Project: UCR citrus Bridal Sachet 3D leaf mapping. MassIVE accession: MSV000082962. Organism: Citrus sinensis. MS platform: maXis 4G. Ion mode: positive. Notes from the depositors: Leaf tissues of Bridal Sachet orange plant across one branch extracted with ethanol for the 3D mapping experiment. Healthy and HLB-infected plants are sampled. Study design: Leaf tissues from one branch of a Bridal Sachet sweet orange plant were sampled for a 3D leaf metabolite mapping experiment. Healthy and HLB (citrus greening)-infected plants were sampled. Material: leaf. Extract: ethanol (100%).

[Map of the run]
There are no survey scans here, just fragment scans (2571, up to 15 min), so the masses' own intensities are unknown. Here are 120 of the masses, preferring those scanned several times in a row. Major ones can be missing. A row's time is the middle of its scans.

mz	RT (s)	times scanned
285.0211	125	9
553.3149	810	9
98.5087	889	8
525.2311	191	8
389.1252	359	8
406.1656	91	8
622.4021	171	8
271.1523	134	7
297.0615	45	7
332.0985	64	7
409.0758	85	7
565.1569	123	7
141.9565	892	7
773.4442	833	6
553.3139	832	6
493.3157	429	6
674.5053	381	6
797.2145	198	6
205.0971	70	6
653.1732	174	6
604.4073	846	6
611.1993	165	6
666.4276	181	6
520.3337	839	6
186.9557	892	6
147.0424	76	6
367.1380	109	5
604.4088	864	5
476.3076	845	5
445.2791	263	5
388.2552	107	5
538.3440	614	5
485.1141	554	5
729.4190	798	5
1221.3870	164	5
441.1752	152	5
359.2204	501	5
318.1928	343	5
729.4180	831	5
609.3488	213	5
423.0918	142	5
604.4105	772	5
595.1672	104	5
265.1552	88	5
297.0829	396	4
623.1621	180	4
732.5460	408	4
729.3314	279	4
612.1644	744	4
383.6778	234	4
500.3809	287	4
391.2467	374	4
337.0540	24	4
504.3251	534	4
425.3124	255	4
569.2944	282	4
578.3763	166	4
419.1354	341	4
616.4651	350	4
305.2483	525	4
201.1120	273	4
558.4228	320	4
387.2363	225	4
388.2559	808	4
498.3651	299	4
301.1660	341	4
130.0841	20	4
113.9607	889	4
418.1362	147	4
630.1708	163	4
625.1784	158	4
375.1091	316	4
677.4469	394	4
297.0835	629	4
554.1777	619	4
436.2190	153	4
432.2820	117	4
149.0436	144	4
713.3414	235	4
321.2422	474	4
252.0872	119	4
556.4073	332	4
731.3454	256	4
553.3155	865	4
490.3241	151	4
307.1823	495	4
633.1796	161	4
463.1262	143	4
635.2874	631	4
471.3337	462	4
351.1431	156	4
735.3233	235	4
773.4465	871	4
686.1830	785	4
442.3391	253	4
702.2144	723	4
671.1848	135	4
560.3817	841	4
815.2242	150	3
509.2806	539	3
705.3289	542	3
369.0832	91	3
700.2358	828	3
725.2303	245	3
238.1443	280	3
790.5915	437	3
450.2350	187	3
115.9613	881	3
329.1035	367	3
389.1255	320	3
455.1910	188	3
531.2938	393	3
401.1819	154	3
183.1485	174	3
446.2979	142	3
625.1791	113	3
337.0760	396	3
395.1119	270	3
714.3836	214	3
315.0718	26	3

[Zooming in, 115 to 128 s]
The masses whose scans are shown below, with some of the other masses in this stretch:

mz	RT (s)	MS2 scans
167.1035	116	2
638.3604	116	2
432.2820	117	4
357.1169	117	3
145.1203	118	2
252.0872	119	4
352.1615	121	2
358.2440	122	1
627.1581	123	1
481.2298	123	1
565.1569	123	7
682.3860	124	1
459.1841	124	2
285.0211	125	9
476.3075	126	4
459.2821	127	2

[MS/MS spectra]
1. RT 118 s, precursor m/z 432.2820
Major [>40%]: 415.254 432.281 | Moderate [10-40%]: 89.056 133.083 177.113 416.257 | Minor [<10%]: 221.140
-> Likely Nonaethylene glycol, OCCOCCOCCOCCOCCOCCOCCOCCOCCO (C18H38O10, [M+NH4]+). A better scan would help confirm this.
Peak assignments: 432.281 C18H42NO10+ (precursor); 415.254 C18H39O10+ (NH3 lost); 177.113 C8H17O4+ from *CCOCCOCCOCCO
Possible structures for C18H38O10 [M+NH4]+ (probability): 0.81 Nonaethylene glycol, OCCOCCOCCOCCOCCOCCOCCOCCOCCO; 0.19 none of these

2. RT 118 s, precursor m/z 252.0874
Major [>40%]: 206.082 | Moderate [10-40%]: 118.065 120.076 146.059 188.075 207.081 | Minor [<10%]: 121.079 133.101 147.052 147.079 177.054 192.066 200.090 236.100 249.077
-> Likely n-carboxyacetyl-d-phenylalanine, O=C(O)CC(=O)NC(Cc1ccccc1)C(=O)O (C12H13NO5, [M+H]+).
Peak assignments: 206.082 C11H12NO3+ (CH2O2 lost); 192.066 C10H10NO3+ from *C(=O)NC(Cc1ccccc1)C(=O)O; 177.054 C10H9O3+ (C2H5NO2 lost); 147.079 C10H11O+ (C2H3NO4 lost); 146.059 C9H8NO+ (C3H6O4 lost); 133.101 C10H13+ (C2HNO5 lost); 118.065 C8H8N+ (C4H6O5 lost)
Possible structures for C12H13NO5 [M+H]+ (probability): 0.72 n-carboxyacetyl-d-phenylalanine, O=C(O)CC(=O)NC(Cc1ccccc1)C(=O)O; 0.28 none of these

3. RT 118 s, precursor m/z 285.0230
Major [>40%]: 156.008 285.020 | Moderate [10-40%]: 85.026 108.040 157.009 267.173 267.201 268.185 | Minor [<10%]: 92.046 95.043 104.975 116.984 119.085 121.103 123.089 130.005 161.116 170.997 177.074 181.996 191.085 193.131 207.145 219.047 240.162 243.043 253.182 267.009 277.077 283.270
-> Tentatively Sulfachloropyridazine, Nc1ccc(S(=O)(=O)Nc2ccc(Cl)nn2)cc1 (C10H9ClN4O2S, [M+H]+). Likely class: Benzene and substituted derivatives.
Peak assignments: 285.020 C10H10ClN4O2S+ (precursor); 267.009 C10H8ClN4OS+ (H2O lost); 116.984 C3H2ClN2O+ (C7H8N2OS lost)
Possible structures for C10H9ClN4O2S [M+H]+ (probability): 0.58 Sulfachloropyridazine, Nc1ccc(S(=O)(=O)Nc2ccc(Cl)nn2)cc1; 0.10 Sulfaclozine, Nc1ccc(S(=O)(=O)Nc2cncc(Cl)n2)cc1; 0.32 none of these

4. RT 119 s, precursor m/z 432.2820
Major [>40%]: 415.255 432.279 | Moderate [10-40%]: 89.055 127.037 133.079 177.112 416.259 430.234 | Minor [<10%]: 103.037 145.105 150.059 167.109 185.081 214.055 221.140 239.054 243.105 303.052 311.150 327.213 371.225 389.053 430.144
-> Ion formula probably C18H42NO10+. Another ion of the same compound would help confirm this.
Peak assignments: 432.279 C18H42NO10+ (precursor); 415.255 C18H39O10+ (NH3 lost); 371.225 C16H35O9+ (C2H7NO lost); 243.105 C8H19O8+ (C10H23NO2 lost); 214.055 C5H12NO8+; 185.081 C9H13O4+; 177.112 C8H17O4+; 127.037 C6H7O3+; 103.037 C4H7O3+

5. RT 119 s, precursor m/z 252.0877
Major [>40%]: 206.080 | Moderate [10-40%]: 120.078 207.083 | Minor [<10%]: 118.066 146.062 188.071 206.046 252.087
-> Tentatively n-carboxyacetyl-d-phenylalanine, O=C(O)CC(=O)NC(Cc1ccccc1)C(=O)O (C12H13NO5, [M+H]+). A better scan would help confirm this.
Peak assignments: 252.087 C12H14NO5+ (precursor); 206.080 C11H12NO3+ (CH2O2 lost); 188.071 C11H10NO2+ (CH2O2 + H2O lost)
Possible structures for C12H13NO5 [M+H]+ (probability): 0.51 n-carboxyacetyl-d-phenylalanine, O=C(O)CC(=O)NC(Cc1ccccc1)C(=O)O; 0.49 none of these

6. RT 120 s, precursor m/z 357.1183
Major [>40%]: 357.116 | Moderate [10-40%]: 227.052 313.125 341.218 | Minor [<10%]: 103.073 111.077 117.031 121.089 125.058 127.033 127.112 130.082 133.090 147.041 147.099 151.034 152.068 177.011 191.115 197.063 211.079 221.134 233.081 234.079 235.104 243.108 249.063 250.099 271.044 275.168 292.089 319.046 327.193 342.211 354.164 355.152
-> Ion formula probably C14H22NaO9+. Another ion of the same compound would help confirm this.

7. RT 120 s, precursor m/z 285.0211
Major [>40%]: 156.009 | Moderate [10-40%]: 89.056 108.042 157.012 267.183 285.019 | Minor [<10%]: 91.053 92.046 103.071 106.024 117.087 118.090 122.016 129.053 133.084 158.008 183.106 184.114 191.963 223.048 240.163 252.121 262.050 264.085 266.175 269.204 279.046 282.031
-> Tentatively Sulfachloropyridazine, Nc1ccc(S(=O)(=O)Nc2ccc(Cl)nn2)cc1 (C10H9ClN4O2S, [M+H]+).
Peak assignments: 285.019 C10H10ClN4O2S+ (precursor); 191.963 C4H3ClN3O2S+ (C6H7N lost); 91.053 C7H7+ (C3H3ClN4O2S lost)
Possible structures for C10H9ClN4O2S [M+H]+ (probability): 0.58 Sulfachloropyridazine, Nc1ccc(S(=O)(=O)Nc2ccc(Cl)nn2)cc1; 0.35 Sulfaclozine, Nc1ccc(S(=O)(=O)Nc2cncc(Cl)n2)cc1; 0.07 none of these

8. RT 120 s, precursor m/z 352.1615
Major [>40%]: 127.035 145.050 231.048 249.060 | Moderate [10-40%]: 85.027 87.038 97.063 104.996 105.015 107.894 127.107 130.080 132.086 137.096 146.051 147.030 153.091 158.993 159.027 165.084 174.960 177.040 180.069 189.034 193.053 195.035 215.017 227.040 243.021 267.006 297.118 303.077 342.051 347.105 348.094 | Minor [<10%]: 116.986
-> The ion is C14H26NO9+. A better scan would help confirm this.

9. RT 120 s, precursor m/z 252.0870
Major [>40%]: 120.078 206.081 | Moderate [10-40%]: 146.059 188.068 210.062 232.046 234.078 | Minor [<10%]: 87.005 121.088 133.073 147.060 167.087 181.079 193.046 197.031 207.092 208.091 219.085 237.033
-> Likely n-carboxyacetyl-d-phenylalanine, O=C(O)CC(=O)NC(Cc1ccccc1)C(=O)O (C12H13NO5, [M+H]+).
Peak assignments: 206.081 C11H12NO3+ (CH2O2 lost); 188.068 C11H10NO2+ (CH2O2 + H2O lost); 146.059 C9H8NO+ (C3H6O4 lost)
Possible structures for C12H13NO5 [M+H]+ (probability): 0.72 n-carboxyacetyl-d-phenylalanine, O=C(O)CC(=O)NC(Cc1ccccc1)C(=O)O; 0.28 none of these

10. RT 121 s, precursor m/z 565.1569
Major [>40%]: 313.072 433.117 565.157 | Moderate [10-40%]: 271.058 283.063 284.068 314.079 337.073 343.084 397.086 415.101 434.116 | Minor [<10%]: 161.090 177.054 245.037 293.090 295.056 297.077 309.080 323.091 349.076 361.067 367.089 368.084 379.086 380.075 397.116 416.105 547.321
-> Likely formula C26H28O14 ([M+H]+, ion C26H29O14+). Likely class: Flavonoids.
Peak assignments: 565.157 C26H29O14+ (precursor); 415.101 C21H19O9+ (C5H10O5 lost); 379.086 C14H19O12+ (C12H10O2 lost); 367.089 C13H19O12+ (C13H10O2 lost); 349.076 C13H17O11+; 343.084 C11H19O12+; 337.073 C12H17O11+; 323.091 C19H15O5+; 313.072 C17H13O6+; 309.080 C11H17O10+; 297.077 C17H13O5+; 283.063 C9H15O10+; 271.058 C15H11O5+; 177.054 C10H9O3+
Possible structures for C26H28O14 [M+H]+ (probability): 0.10 Isovitexin 2''-O-arabinoside, O=c1cc(-c2ccc(O)cc2)oc2cc(O)c(C3OC(CO)C(O)C(O)C3OC3OCC(O)C(O)C3O)c(O)c12; 0.06 O=c1cc(-c2ccc(O)cc2)oc2c(C3OC(CO)C(O)C(O)C3OC3OCC(O)C(O)C3O)c(O)cc(O)c12; 0.04 O=c1cc(-c2ccc(O)cc2)oc2c(C3OC(CO)C(O)C(O)C3OC3OC(CO)C(O)C3O)c(O)cc(O)c12; 0.80 none of these

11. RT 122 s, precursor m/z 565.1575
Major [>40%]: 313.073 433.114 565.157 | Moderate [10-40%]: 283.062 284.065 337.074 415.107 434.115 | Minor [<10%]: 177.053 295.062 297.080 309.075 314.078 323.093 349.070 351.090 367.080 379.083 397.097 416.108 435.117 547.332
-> Likely formula C26H28O14 ([M+H]+, ion C26H29O14+).
Peak assignments: 565.157 C26H29O14+ (precursor); 433.114 C21H21O10+ (C5H8O4 lost); 415.107 C14H23O14+ (C12H6 lost); 397.097 C14H21O13+ (C12H8O lost); 379.083 C14H19O12+ (C12H10O2 lost); 367.080 C20H15O7+ (C6H14O7 lost); 351.090 C13H19O11+; 337.074 C12H17O11+; 323.093 C19H15O5+; 313.073 C10H17O11+; 309.075 C18H13O5+; 297.080 C10H17O10+; 295.062 C10H15O10+; 283.062 C16H11O5+; 177.053 C10H9O3+
Possible structures for C26H28O14 [M+H]+ (probability): 0.10 Isovitexin 2''-O-arabinoside, O=c1cc(-c2ccc(O)cc2)oc2cc(O)c(C3OC(CO)C(O)C(O)C3OC3OCC(O)C(O)C3O)c(O)c12; 0.06 O=c1cc(-c2ccc(O)cc2)oc2c(C3OC(CO)C(O)C(O)C3OC3OCC(O)C(O)C3O)c(O)cc(O)c12; 0.04 O=c1cc(-c2ccc(O)cc2)oc2c(C3OC(CO)C(O)C(O)C3OC3OC(CO)C(O)C3O)c(O)cc(O)c12; 0.80 none of these

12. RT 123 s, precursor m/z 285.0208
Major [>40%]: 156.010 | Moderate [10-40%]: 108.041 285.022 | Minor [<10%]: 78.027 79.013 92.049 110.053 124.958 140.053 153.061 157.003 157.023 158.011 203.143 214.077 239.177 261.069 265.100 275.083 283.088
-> [M+H]+ of C10H9ClN4O2S; probably Sulfaclozine, Nc1ccc(S(=O)(=O)Nc2cncc(Cl)n2)cc1 or a near isomer. Likely class: Benzene and substituted derivatives.
Peak assignments: 285.022 C10H10ClN4O2S+ (precursor); 158.011 C5H5ClN3O+ (C5H5NOS lost); 156.010 C6H6NO2S+ (C4H4ClN3 lost); 140.053 C7H10NS+ (C3ClN3O2 lost); 92.049 C6H6N+ (C4H4ClN3O2S lost)
Possible structures for C10H9ClN4O2S [M+H]+ (probability): 0.39 Sulfaclozine, Nc1ccc(S(=O)(=O)Nc2cncc(Cl)n2)cc1; 0.37 Sulfachloropyridazine, Nc1ccc(S(=O)(=O)Nc2ccc(Cl)nn2)cc1; 0.04 sulfachlorpyrazine, Nc1ccc(S(=O)(=O)Nc2cnc(Cl)cn2)cc1; 0.20 none of these

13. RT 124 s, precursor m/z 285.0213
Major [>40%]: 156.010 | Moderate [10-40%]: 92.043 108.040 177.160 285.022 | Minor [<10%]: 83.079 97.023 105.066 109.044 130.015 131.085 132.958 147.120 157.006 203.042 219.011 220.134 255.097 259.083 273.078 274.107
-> Tentatively Sulfachloropyridazine, Nc1ccc(S(=O)(=O)Nc2ccc(Cl)nn2)cc1 (C10H9ClN4O2S, [M+H]+).
Peak assignments: 285.022 C10H10ClN4O2S+ (precursor); 156.010 C6H6NO2S+ (C4H4ClN3 lost); 130.015 C4H5ClN3+ (C6H5NO2S lost)
Possible structures for C10H9ClN4O2S [M+H]+ (probability): 0.61 Sulfachloropyridazine, Nc1ccc(S(=O)(=O)Nc2ccc(Cl)nn2)cc1; 0.39 none of these

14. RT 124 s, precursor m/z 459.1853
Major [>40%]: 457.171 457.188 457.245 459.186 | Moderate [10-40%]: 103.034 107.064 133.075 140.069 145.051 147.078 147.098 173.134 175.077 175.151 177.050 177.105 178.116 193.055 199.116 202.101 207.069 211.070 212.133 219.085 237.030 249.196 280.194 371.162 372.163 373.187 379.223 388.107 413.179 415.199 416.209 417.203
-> Neutral losses: CH2O2 to 413.179, C3H2O3 to 373.187.

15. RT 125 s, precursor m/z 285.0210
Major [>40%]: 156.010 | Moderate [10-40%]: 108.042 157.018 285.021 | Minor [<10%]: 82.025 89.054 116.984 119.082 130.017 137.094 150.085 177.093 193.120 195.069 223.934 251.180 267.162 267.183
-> [M+H]+ of C10H9ClN4O2S; a weak lead is Sulfaclozine, Nc1ccc(S(=O)(=O)Nc2cncc(Cl)n2)cc1 or something close to it. A better scan would help confirm this.
Peak assignments: 285.021 C10H10ClN4O2S+ (precursor); 157.018 C4H5N4OS+ (C6H5ClO lost); 156.010 C6H6NO2S+ (C4H4ClN3 lost); 130.017 C4H5ClN3+ (C6H5NO2S lost); 116.984 C3H2ClN2O+ (C7H8N2OS lost)
Possible structures for C10H9ClN4O2S [M+H]+ (probability): 0.35 Sulfaclozine, Nc1ccc(S(=O)(=O)Nc2cncc(Cl)n2)cc1; 0.34 Sulfachloropyridazine, Nc1ccc(S(=O)(=O)Nc2ccc(Cl)nn2)cc1; 0.04 sulfachlorpyrazine, Nc1ccc(S(=O)(=O)Nc2cnc(Cl)cn2)cc1; 0.27 none of these

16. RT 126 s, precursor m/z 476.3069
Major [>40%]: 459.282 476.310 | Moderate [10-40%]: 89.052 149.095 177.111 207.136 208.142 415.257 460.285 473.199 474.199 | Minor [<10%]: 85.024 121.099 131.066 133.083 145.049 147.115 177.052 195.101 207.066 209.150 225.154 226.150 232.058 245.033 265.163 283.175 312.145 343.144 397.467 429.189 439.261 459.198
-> Likely decaethylene glycol, OCCOCCOCCOCCOCCOCCOCCOCCOCCOCCO (C20H42O11, [M+NH4]+). A better scan would help confirm this.
Peak assignments: 476.310 C20H46NO11+ (precursor); 459.282 C20H43O11+ (NH3 lost); 283.175 C12H27O7+ from *OCCOCCOCCOCCOCCOCCO; 207.136 C13H19O2+; 207.066 C11H11O4+; 195.101 C11H15O3+; 177.111 C8H17O4+ from *CCOCCOCCOCCO; 149.095 C10H13O+; 147.115 C11H15+; 145.049 C6H9O4+
Possible structures for C20H42O11 [M+NH4]+ (probability): 0.78 decaethylene glycol, OCCOCCOCCOCCOCCOCCOCCOCCOCCOCCO; 0.22 none of these

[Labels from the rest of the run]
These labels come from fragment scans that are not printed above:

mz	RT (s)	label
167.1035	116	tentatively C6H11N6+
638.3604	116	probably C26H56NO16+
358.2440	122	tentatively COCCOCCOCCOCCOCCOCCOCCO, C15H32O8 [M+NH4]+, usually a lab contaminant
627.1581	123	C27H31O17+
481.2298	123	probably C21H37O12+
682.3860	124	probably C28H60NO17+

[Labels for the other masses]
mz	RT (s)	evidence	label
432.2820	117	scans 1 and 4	likely Nonaethylene glycol, C18H38O10 [M+NH4]+, usually a lab contaminant
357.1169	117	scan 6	tentatively C14H22NaO9+
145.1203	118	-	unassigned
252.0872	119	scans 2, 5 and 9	likely n-carboxyacetyl-d-phenylalanine, C12H13NO5 [M+H]+
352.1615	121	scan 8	probably C14H26NO9+
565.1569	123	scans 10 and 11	probably C26H28O14 [M+H]+
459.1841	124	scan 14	unassigned
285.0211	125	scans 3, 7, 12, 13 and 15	likely Sulfaclozine or an isomer, C10H9ClN4O2S [M+H]+, often an added standard
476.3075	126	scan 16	likely decaethylene glycol, C20H42O11 [M+NH4]+, usually a lab contaminant
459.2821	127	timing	probably [M+H]+ of the molecule that gives 476.3075 (likely decaethylene glycol), usually a lab contaminant

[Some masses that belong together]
- At 126 s, 2 masses probably come from one molecule, likely decaethylene glycol (C20H42O11), usually a lab contaminant: 476.3075 [M+NH4]+ and 459.2821 [M+H]+.